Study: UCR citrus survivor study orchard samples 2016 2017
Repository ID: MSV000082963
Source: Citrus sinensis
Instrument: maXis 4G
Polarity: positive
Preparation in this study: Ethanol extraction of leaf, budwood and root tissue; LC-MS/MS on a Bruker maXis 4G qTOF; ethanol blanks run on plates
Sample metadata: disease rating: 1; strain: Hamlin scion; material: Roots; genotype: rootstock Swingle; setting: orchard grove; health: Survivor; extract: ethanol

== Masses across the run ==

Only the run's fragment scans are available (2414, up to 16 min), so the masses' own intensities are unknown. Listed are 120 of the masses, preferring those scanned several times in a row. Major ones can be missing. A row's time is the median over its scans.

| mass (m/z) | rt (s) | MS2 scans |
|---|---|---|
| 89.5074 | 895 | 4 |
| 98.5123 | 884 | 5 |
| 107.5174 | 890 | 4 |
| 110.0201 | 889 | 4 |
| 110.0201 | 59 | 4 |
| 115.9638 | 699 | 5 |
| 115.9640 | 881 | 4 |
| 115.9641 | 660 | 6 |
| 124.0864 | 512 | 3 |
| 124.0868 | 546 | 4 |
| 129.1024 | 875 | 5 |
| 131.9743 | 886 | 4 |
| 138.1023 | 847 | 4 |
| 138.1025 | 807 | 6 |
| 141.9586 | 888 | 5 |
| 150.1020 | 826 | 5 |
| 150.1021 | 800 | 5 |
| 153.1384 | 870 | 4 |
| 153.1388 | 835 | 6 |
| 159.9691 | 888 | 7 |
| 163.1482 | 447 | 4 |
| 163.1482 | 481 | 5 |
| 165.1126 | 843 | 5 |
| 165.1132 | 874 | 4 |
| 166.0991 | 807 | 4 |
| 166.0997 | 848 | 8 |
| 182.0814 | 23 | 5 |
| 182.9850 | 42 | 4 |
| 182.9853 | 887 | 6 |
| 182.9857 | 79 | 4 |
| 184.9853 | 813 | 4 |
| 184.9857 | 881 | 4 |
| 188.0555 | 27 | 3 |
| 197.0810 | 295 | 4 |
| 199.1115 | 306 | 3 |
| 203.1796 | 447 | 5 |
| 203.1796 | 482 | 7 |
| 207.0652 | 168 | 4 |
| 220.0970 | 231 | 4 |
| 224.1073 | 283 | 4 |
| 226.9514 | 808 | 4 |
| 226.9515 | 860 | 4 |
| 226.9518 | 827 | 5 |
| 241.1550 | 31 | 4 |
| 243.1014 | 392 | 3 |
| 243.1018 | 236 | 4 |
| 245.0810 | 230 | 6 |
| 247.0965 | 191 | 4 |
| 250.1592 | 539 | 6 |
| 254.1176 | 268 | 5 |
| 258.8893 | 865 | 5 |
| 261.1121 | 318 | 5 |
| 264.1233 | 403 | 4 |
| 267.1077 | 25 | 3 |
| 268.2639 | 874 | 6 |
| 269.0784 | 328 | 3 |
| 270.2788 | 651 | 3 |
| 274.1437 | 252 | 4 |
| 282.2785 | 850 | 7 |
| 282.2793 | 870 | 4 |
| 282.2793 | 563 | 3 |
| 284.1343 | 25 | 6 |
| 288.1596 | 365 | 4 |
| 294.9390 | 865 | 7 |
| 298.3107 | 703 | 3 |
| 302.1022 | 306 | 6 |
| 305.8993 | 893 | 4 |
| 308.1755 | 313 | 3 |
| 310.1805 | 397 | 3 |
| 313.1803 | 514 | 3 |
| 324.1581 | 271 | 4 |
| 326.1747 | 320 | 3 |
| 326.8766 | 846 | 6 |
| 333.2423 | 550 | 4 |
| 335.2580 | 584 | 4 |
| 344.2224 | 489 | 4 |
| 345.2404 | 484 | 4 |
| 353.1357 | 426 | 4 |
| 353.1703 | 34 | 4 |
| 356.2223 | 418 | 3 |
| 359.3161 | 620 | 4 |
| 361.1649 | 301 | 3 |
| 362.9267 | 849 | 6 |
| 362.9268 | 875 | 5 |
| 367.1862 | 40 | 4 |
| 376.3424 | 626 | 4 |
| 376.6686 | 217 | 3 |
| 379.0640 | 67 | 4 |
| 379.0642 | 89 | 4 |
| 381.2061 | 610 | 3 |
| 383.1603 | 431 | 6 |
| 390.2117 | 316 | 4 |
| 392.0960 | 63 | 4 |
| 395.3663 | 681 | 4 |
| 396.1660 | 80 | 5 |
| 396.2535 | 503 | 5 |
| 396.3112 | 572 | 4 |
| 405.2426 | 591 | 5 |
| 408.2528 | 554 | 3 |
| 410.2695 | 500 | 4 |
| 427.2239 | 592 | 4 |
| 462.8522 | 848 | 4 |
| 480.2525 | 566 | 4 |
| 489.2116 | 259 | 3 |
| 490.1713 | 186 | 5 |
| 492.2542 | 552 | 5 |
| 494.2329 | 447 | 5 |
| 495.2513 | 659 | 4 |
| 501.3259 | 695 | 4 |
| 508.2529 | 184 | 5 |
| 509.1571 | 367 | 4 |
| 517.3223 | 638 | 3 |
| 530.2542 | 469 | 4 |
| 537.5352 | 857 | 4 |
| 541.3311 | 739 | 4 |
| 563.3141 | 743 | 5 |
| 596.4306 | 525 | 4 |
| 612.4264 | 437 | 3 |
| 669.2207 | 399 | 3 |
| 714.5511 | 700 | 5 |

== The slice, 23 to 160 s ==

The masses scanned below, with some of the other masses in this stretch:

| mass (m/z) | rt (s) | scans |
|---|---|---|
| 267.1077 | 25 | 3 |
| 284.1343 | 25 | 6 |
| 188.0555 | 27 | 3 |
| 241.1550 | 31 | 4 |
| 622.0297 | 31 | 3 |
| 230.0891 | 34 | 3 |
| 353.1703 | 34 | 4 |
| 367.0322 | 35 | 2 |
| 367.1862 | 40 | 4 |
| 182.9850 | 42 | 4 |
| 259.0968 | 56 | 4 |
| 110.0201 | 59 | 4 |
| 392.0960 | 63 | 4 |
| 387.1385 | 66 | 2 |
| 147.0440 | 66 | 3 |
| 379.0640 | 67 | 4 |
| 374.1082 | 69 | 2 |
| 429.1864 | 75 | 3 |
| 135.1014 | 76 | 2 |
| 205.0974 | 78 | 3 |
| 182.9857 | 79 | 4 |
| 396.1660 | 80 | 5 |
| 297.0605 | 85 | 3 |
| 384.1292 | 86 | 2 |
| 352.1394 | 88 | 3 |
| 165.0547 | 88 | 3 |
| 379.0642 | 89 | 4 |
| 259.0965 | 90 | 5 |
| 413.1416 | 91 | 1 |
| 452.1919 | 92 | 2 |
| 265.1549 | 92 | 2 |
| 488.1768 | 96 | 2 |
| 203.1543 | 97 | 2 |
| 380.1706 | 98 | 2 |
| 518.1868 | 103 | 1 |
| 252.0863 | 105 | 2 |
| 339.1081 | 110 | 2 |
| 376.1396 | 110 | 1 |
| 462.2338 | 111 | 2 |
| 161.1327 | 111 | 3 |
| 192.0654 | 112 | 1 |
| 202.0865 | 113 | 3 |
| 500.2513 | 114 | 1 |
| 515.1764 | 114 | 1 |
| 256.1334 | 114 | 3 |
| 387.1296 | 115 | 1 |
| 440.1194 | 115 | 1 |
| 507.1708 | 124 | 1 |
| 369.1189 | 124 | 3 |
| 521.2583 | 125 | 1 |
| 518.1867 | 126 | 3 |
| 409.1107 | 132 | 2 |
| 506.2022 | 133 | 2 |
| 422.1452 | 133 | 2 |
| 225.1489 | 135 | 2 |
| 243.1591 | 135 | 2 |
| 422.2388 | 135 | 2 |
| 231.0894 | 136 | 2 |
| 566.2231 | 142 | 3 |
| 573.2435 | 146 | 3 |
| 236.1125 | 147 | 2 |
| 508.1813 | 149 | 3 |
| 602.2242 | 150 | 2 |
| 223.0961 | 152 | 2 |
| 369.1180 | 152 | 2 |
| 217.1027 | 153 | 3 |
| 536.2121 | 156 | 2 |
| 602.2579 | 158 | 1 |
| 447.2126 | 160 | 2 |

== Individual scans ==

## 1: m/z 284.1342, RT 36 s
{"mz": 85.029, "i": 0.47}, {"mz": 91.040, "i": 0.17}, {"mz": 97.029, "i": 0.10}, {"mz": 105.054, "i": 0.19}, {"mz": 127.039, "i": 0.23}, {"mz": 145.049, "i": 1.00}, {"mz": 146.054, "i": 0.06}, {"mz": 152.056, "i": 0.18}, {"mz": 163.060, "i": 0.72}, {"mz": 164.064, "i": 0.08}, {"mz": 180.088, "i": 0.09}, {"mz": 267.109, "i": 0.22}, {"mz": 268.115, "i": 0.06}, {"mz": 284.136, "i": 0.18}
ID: Ion C10H22NO8+, likely [M+NH4]+ of C10H18O8; structure open. (p = 0.98).
Assigned peaks:
85.029: C4H5O2+
91.040: C3H7O3+
97.029: C5H5O2+
105.054: C4H9O3+
127.039: C6H7O3+
145.049: C6H9O4+
152.056: C4H10NO5+
163.060: C6H11O5+
284.136: C10H22NO8+ precursor

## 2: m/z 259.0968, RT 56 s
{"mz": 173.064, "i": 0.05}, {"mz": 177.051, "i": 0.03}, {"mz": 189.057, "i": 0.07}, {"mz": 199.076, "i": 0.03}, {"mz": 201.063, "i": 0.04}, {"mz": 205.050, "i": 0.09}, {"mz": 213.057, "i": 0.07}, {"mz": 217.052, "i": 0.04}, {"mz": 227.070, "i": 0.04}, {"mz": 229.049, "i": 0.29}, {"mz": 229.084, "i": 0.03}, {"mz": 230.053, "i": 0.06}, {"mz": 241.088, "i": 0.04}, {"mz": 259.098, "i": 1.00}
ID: Composition C15H15O4+; not identified further. (p = 1.00).
Assigned peaks:
199.076: C13H11O2+
205.050: C11H9O4+
227.070: C14H11O3+
229.049: C13H9O4+
259.098: C15H15O4+ precursor
Chance of each structure for C15H14O4 [M+H]+:
5-Methoxyseselin, COc1cc2c(c3oc(=O)ccc13)C=CC(C)(C)O2 (0.10)
4-methoxy-8,8-dimethylpyrano[2,3-f]chromen-2-one, COc1cc(=O)oc2c3c(ccc12)OC(C)(C)C=C3 (0.08)
Luvangetin, COc1c2c(cc3ccc(=O)oc13)C=CC(C)(C)O2 (0.05)
Alloxanthoxyletin, COc1cc2oc(=O)ccc2c2c1C=CC(C)(C)O2 (0.04)
Xanthoxyletin, COc1c2c(cc3oc(=O)ccc13)OC(C)(C)C=C2 (0.03)
none of these (0.70)

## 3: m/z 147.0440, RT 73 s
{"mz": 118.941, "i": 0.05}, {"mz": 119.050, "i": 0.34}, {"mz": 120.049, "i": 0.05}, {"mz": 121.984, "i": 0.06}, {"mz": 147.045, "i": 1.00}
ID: Composition C9H7O2+; not identified further. (p = 0.98).
Assigned peaks:
119.050: C8H7O+
147.045: C9H7O2+ precursor

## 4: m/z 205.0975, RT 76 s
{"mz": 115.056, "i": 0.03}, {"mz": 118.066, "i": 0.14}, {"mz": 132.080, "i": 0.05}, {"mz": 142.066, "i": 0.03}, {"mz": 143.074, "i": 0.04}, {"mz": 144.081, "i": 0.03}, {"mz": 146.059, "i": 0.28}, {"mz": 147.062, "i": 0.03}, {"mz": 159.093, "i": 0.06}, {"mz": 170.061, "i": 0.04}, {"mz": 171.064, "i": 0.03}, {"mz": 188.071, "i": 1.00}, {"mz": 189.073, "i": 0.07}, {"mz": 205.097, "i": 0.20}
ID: Level 2: Tryptophan | C11H12N2O2 | [M+H]+ | NC(Cc1c[nH]c2ccccc12)C(=O)O Ambiguous: O=C(O)CNCc1c[nH]c2ccccc12 fits too. Class: Organoheterocyclic compounds > Indoles and derivatives.
Assigned peaks:
132.080: C9H10N+
142.066: C10H8N+
144.081: C10H10N+
146.059: C9H8NO+
188.071: C11H10NO2+
205.097: C11H13N2O2+ precursor

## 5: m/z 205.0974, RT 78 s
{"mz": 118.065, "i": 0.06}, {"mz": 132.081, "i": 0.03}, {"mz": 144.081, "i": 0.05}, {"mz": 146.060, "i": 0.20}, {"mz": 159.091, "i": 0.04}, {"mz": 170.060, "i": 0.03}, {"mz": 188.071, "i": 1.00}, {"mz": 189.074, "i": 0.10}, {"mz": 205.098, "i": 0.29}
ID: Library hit: Tryptophan; C11H12N2O2; [M+H]+; NC(Cc1c[nH]c2ccccc12)C(=O)O. Alternative with the same formula: O=C(O)CNCc1c[nH]c2ccccc12. (Organoheterocyclic compounds / Indoles and derivatives).
Assigned peaks:
118.065: C8H8N+
132.081: C9H10N+
144.081: C10H10N+
146.060: C9H8NO+
159.091: C10H11N2+
170.060: C11H8NO+
188.071: C11H10NO2+
205.098: C11H13N2O2+ precursor

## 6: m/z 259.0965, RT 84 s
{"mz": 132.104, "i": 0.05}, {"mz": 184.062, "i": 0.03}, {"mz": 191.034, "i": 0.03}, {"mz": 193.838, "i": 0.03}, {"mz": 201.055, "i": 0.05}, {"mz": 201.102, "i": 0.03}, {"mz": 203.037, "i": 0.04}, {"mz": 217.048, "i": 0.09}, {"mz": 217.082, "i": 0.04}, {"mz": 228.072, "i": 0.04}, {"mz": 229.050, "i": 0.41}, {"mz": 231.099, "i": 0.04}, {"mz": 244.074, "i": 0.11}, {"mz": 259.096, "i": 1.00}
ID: Composition C15H15O4+; not identified further. (p = 1.00).
Assigned peaks:
191.034: C10H7O4+
201.055: C12H9O3+
229.050: C13H9O4+
259.096: C15H15O4+ precursor
Chance of each structure for C15H14O4 [M+H]+:
Alloxanthoxyletin, COc1cc2oc(=O)ccc2c2c1C=CC(C)(C)O2 (0.14)
5-Methoxyseselin, COc1cc2c(c3oc(=O)ccc13)C=CC(C)(C)O2 (0.10)
Luvangetin, COc1c2c(cc3ccc(=O)oc13)C=CC(C)(C)O2 (0.05)
4-methoxy-8,8-dimethylpyrano[2,3-f]chromen-2-one, COc1cc(=O)oc2c3c(ccc12)OC(C)(C)C=C3 (0.04)
5-methoxy-2,2-dimethylpyrano[3,2-h]chromen-9-one, COc1cc2ccc(=O)oc2c2c1C=CC(C)(C)O2 (0.04)
none of these (0.63)

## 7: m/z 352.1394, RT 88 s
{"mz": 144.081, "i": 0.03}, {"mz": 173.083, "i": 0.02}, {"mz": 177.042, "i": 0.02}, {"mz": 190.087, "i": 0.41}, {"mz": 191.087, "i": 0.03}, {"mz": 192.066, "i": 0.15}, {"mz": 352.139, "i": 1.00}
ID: Ion C17H22NO7+, likely [M+H]+ of C17H21NO7; structure open. (p = 0.96). Likely class: Quinolines and derivatives.
Assigned peaks:
144.081: C10H10N+
190.087: C11H12NO2+
192.066: C10H10NO3+
352.139: C17H22NO7+ precursor
Chance of each structure for C17H21NO7 [M+H]+:
Cn1c(=O)cc(COC2OC(CO)C(O)C(O)C2O)c2ccccc21 (in silico) (0.09)
Cn1c(COC2OC(CO)C(O)C(O)C2O)cc(=O)c2ccccc21 (in silico) (0.08)
none of these (0.83)

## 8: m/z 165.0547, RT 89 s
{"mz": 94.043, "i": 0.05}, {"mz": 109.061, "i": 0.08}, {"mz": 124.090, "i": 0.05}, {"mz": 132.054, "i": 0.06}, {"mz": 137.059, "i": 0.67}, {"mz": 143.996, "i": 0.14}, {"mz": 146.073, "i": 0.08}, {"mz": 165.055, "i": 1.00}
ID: Composition C9H9O3+; not identified further. (p = 1.00).
Assigned peaks:
137.059: C8H9O2+
165.055: C9H9O3+ precursor

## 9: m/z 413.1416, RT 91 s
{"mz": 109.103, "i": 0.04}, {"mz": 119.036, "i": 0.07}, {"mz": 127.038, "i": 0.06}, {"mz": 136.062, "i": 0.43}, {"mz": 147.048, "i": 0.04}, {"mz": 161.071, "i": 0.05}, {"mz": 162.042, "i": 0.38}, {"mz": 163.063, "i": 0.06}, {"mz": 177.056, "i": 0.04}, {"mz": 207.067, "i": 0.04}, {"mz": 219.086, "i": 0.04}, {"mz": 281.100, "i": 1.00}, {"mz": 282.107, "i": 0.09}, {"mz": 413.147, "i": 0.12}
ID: Formula C15H20N6O8, ion [M+H]+. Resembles N6-Threonylcarbamoyladenosine (CC(O)C(NC(=O)Nc1ncnc2c1ncn2C1OC(CO)C(O)C1O)C(=O)O) but not peak for peak; possibly an isomer.
Assigned peaks:
136.062: C5H6N5+
162.042: C6H4N5O+
281.100: C10H13N6O4+

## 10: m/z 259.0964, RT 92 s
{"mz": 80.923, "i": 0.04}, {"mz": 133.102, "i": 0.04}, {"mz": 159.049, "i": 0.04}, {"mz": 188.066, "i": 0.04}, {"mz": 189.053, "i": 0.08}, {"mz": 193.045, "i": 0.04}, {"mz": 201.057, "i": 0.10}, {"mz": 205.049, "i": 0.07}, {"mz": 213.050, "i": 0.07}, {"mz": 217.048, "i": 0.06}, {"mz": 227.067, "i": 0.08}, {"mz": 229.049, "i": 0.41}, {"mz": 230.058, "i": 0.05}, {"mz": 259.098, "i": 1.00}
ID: Composition C15H15O4+; not identified further. (p = 0.99).
Assigned peaks:
205.049: C11H9O4+
229.049: C13H9O4+
230.058: C13H10O4+•
259.098: C15H15O4+ precursor
Chance of each structure for C15H14O4 [M+H]+:
Xanthoxyletin, COc1c2c(cc3oc(=O)ccc13)OC(C)(C)C=C2 (0.25)
5-Methoxyseselin, COc1cc2c(c3oc(=O)ccc13)C=CC(C)(C)O2 (0.13)
Alloxanthoxyletin, COc1cc2oc(=O)ccc2c2c1C=CC(C)(C)O2 (0.10)
4-methoxy-8,8-dimethylpyrano[2,3-f]chromen-2-one, COc1cc(=O)oc2c3c(ccc12)OC(C)(C)C=C3 (0.08)
5-methoxy-2,2-dimethylpyrano[3,2-h]chromen-9-one, COc1cc2ccc(=O)oc2c2c1C=CC(C)(C)O2 (0.07)
none of these (0.37)

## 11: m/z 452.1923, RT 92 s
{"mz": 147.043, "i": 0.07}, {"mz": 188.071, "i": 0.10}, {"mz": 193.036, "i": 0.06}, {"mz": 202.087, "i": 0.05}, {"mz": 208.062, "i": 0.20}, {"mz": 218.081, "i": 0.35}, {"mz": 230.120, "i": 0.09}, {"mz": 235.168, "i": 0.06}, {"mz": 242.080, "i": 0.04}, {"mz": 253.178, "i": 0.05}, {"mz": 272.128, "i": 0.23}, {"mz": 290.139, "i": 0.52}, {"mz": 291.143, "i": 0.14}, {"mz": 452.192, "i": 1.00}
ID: Ion C22H30NO9+, likely [M+H]+ of C22H29NO9; structure open. (p = 0.93). Likely class: Quinolines and derivatives.
Assigned peaks:
188.071: C11H10NO2+
202.087: C12H12NO2+
218.081: C12H12NO3+
272.128: C16H18NO3+
290.139: C16H20NO4+
452.192: C22H30NO9+ precursor

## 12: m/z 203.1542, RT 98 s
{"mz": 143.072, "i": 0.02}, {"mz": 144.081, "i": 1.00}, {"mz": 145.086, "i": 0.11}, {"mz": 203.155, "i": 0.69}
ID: Composition C13H19N2+; not identified further. (p = 1.00). Likely class: Indoles and derivatives.
Assigned peaks:
144.081: C10H10N+
203.155: C13H19N2+ precursor

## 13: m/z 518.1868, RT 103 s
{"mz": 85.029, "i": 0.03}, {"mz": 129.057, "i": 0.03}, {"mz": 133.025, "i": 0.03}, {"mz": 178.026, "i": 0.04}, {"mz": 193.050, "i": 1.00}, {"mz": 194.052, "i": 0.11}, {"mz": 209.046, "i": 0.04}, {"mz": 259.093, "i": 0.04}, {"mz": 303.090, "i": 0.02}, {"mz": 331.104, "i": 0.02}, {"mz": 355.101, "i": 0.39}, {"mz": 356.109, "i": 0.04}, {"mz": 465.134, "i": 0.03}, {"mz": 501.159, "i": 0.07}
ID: Ion C22H32NO13+, likely [M+NH4]+ of C22H28O13; structure open. (p = 0.97). Likely class: Coumarins and derivatives.
Assigned peaks:
193.050: C10H9O4+
501.159: C22H29O13+
Chance of each structure for C22H28O13 [M+NH4]+:
COc1cc2ccc(=O)oc2cc1OC1OC(COC2OC(C)C(O)C(O)C2O)C(O)C(O)C1O (0.19)
COc1cc2oc(=O)ccc2cc1OC1OC(COC2OC(C)C(O)C(O)C2O)C(O)C(O)C1O (in silico) (0.03)
none of these (0.78)

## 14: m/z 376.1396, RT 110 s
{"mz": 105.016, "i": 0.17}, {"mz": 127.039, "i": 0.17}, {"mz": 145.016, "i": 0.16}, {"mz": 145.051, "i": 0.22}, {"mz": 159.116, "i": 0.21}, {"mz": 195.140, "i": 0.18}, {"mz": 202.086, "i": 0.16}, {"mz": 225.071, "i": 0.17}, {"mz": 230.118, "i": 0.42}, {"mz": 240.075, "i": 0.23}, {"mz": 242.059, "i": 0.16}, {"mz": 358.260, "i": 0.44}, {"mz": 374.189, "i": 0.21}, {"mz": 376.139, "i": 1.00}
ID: Fragments with one fitting formula: 145.051 C7H5N4+, 127.039 C6H7O3+. No formula scored well. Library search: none.

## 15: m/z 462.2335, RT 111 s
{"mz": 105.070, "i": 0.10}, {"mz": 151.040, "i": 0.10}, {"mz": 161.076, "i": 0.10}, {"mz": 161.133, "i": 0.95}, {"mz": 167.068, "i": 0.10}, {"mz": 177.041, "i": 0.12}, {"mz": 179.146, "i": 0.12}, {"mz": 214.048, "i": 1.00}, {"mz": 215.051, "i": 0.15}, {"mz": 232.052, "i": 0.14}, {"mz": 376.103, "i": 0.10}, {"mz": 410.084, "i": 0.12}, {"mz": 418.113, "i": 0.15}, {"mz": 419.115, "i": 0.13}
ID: Best ion formula, uncertain: C21H36NO10+. (p = 0.69).
Assigned peaks:
105.070: C8H9+
151.040: C8H7O3+
161.133: C12H17+
214.048: C9H10O6+•

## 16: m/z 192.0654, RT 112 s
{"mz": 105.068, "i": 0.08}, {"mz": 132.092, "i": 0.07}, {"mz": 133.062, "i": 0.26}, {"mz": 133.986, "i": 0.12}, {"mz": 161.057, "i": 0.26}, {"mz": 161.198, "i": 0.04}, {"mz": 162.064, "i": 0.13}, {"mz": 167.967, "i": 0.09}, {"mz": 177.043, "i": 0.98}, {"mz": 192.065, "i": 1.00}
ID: Best ion formula, uncertain: C10H10NO3+. A better scan would help confirm this. (p = 0.72).
Assigned peaks:
177.043: C9H7NO3+•
192.065: C10H10NO3+ precursor
Chance of each structure for C10H9NO3 [M+H]+:
6-hydroxy-5-methoxy-1H-quinolin-4-one, COc1c(O)ccc2[nH]ccc(=O)c12 (0.09)
8-hydroxy-7-methoxy-1H-quinolin-4-one, COc1ccc2c(=O)cc[nH]c2c1O (0.03)
4-hydroxy-8-methoxy-1H-quinolin-2-one, COc1cccc2c(O)cc(=O)[nH]c12 (0.03)
none of these (0.85)

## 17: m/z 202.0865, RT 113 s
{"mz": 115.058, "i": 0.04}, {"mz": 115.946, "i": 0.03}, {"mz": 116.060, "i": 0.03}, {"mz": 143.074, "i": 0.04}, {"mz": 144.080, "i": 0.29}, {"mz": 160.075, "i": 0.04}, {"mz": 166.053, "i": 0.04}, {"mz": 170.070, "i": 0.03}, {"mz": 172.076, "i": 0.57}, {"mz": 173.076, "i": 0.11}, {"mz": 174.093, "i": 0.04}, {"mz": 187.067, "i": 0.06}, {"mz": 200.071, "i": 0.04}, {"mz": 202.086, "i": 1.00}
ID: Ion C12H12NO2+, likely [M+H]+ of C12H11NO2; structure open. A better scan would help confirm this. (p = 0.76).
Assigned peaks:
144.080: C10H10N+
160.075: C10H10NO+
172.076: C11H10NO+
202.086: C12H12NO2+ precursor

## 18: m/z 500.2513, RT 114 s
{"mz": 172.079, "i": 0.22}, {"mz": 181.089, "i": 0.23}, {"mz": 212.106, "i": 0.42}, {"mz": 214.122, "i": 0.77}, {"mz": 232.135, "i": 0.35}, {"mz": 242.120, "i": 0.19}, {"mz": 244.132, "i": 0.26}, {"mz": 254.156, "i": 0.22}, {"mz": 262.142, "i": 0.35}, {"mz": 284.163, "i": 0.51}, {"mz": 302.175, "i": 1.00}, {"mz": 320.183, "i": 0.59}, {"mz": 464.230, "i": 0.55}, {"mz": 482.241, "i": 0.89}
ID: Ion C24H38NO10+, likely [M+H]+ of C24H37NO10; structure open.

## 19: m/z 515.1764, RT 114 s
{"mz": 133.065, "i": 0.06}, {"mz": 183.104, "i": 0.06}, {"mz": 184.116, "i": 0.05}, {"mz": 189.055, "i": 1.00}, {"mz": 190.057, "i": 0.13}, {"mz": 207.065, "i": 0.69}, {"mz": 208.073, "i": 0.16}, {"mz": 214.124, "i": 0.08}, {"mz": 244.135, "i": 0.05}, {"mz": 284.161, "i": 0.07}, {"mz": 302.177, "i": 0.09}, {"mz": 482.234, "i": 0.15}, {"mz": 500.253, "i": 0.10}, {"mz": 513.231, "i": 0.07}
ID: Ion C23H31O13+, likely [M+H]+ of C23H30O13; structure open. (p = 0.80).
Assigned peaks:
133.065: C9H9O+
189.055: C11H9O3+
207.065: C11H11O4+
208.073: C11H12O4+•

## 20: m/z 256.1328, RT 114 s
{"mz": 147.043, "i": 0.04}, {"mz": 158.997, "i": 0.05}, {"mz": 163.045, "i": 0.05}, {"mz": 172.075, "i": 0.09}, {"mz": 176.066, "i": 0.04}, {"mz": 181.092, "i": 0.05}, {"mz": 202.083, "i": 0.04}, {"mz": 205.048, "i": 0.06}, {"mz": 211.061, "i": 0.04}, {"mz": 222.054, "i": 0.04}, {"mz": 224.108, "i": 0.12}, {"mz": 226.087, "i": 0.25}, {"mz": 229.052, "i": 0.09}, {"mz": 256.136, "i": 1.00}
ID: Losses from the precursor: CH4O to 224.108. No formula scored well. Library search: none.

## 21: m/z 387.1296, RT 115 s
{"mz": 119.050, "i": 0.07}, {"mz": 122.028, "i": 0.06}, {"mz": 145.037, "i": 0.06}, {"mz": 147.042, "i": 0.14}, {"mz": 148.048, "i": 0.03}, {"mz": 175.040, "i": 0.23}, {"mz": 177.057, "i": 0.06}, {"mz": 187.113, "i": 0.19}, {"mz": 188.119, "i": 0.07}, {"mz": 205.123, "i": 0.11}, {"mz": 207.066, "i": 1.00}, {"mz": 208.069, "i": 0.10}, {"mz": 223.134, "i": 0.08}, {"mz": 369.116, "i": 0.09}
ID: Ion C17H23O10+, likely [M+H]+ of C17H22O10; structure open. A better scan would help confirm this. (p = 0.78).
Assigned peaks:
119.050: C8H7O+
205.123: C13H17O2+
207.066: C11H11O4+

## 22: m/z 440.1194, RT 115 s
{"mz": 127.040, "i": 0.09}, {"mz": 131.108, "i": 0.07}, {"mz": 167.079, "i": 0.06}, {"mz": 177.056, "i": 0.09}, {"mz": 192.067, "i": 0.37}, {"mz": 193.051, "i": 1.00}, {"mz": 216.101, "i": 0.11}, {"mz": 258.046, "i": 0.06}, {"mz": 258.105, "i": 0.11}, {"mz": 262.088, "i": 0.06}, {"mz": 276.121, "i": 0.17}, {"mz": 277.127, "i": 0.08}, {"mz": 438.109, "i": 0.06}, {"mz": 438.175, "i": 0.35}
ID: Best ion formula, uncertain: C19H22NO11+. A better scan would help confirm this.

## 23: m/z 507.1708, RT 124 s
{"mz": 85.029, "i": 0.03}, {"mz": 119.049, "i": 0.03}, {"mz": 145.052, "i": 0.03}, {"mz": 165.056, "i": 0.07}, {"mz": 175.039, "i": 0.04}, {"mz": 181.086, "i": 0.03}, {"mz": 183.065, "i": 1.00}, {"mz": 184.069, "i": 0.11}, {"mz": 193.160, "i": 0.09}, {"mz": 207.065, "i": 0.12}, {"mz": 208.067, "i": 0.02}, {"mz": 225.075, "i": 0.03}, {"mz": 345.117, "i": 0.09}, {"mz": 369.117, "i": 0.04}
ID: Ion C21H31O14+, likely [M+H]+ of C21H30O14; structure open. (p = 0.98). Likely class: Organooxygen compounds.
Assigned peaks:
183.065: C9H11O4+
207.065: C11H11O4+

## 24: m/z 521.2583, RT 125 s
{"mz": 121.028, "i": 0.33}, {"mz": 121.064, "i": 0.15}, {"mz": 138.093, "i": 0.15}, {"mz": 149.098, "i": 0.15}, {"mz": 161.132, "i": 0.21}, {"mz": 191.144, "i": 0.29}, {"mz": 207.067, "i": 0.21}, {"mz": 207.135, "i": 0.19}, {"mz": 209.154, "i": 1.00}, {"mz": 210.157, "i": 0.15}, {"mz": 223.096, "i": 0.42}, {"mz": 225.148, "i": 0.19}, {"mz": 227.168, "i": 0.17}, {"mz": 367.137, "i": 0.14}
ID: Ion C24H41O12+, likely [M+H]+ of C24H40O12; structure open. (p = 0.91).
Assigned peaks:
121.028: C7H5O2+
161.132: C12H17+
191.144: C13H19O+
209.154: C13H21O2+
223.096: C12H15O4+
225.148: C13H21O3+

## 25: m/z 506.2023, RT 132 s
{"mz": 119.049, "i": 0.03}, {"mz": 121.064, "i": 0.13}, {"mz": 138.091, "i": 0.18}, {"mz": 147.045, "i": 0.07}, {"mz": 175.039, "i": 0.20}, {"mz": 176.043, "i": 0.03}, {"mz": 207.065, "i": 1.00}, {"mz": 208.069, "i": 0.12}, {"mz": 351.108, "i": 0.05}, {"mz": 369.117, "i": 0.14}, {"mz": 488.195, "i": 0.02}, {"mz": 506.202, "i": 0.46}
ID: Ion C25H32NO10+, likely [M+H]+ of C25H31NO10; structure open. (p = 0.98).
Assigned peaks:
121.064: C8H9O+
138.091: C8H12NO+
147.045: C9H7O2+
175.039: C10H7O3+
207.065: C11H11O4+
351.108: C17H19O8+
369.117: C17H21O9+
506.202: C25H32NO10+ precursor
Chance of each structure for C25H31NO10 [M+H]+:
COc1cc(C=CC(=O)OCC2OC(Oc3ccc(CCN)cc3)C(O)C(O)C2O)cc(OC)c1O (in silico) (0.19)
none of these (0.81)

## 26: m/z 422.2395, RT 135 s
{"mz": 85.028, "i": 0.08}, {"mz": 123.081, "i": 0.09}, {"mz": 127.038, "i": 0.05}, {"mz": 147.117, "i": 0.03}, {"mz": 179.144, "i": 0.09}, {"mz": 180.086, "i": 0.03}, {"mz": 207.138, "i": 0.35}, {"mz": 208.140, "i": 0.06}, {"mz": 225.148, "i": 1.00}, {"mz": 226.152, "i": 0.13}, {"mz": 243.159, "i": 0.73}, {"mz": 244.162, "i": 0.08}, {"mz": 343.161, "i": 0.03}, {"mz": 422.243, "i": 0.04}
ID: Ion C19H36NO9+, likely [M+NH4]+ of C19H32O9; structure open. (p = 0.95).
Assigned peaks:
85.028: C4H5O2+
123.081: C8H11O+
179.144: C12H19O+
207.138: C13H19O2+
225.148: C13H21O3+
243.159: C13H23O4+
422.243: C19H36NO9+ precursor

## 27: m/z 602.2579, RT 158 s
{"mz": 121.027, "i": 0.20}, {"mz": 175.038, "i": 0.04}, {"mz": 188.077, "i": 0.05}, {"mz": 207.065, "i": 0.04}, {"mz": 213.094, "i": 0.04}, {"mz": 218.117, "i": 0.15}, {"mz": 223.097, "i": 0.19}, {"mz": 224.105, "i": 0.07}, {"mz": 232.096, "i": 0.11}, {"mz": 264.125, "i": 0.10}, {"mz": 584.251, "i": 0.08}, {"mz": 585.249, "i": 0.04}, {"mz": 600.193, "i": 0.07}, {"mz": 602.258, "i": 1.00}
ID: No formula scored well. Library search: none.

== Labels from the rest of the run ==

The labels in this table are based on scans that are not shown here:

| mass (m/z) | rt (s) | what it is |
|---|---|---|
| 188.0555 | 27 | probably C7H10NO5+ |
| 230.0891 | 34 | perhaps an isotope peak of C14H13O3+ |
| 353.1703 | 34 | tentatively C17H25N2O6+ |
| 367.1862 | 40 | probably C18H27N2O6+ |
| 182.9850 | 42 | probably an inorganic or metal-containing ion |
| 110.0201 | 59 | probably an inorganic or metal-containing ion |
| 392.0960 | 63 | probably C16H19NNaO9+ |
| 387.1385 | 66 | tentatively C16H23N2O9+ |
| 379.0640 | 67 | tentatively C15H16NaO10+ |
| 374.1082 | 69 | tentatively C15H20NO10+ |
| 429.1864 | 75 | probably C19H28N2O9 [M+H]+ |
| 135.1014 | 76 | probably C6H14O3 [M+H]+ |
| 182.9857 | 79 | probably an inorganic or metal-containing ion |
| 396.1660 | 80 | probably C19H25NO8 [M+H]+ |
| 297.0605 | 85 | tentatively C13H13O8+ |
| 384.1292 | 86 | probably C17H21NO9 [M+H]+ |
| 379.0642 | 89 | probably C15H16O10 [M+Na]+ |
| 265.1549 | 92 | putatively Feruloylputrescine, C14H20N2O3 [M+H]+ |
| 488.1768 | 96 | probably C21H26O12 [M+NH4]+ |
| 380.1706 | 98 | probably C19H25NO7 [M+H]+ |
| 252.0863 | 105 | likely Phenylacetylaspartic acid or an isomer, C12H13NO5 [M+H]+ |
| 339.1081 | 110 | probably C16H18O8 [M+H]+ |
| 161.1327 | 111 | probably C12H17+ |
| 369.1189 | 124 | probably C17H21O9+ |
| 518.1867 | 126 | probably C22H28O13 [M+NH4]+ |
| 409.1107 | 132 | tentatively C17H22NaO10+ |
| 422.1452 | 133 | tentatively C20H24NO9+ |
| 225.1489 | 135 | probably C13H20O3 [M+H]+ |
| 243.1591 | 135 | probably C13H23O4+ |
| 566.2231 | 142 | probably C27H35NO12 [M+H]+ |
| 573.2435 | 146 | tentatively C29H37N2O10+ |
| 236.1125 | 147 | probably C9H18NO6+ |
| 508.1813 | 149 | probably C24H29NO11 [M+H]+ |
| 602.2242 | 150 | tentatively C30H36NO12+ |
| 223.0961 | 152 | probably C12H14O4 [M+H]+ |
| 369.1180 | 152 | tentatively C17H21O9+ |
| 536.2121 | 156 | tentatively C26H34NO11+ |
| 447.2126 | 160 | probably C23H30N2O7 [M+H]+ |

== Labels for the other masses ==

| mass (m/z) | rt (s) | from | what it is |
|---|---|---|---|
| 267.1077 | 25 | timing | probably [M+H]+ of the molecule that gives 284.1343 (C10H18O8) |
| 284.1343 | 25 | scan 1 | probably C10H18O8 [M+NH4]+ |
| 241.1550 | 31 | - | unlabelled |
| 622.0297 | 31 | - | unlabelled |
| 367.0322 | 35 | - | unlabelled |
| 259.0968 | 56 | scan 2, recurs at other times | C15H15O4+ (perhaps background, or a peak's tail) |
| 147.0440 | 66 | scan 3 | C9H7O2+ |
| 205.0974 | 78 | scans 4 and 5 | putatively Tryptophan or an isomer, C11H12N2O2 [M+H]+ |
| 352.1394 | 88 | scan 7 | probably C17H21NO7 [M+H]+ |
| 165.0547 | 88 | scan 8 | C9H9O3+ |
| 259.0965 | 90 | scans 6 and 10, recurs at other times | C15H15O4+ (perhaps background, or a peak's tail) |
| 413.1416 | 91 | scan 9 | tentatively N6-Threonylcarbamoyladenosine or an isomer, C15H20N6O8 [M+H]+ |
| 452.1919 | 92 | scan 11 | probably C22H29NO9 [M+H]+ |
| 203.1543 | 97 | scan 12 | C13H19N2+ |
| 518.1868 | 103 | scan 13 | probably C22H28O13 [M+NH4]+ |
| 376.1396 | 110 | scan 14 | unlabelled |
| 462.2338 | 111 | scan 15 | tentatively C21H36NO10+ |
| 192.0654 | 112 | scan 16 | tentatively C10H10NO3+ |
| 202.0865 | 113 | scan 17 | probably C12H11NO2 [M+H]+ |
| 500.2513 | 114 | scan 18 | probably C24H37NO10 [M+H]+ |
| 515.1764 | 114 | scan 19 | probably C23H30O13 [M+H]+ |
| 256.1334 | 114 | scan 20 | unlabelled |
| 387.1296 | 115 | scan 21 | probably C17H22O10 [M+H]+ |
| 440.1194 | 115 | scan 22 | tentatively C19H22NO11+ |
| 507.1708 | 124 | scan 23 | probably C21H30O14 [M+H]+ |
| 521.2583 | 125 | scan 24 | probably C24H40O12 [M+H]+ |
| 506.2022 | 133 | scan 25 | probably C25H31NO10 [M+H]+ |
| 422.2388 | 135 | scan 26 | probably C19H32O9 [M+NH4]+ |
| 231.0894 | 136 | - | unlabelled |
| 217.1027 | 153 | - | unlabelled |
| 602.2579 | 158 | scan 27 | unlabelled |

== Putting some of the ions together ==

- At 25 s, 2 masses probably come from one molecule, C10H18O8: 284.1343 [M+NH4]+ and 267.1077 [M+H]+.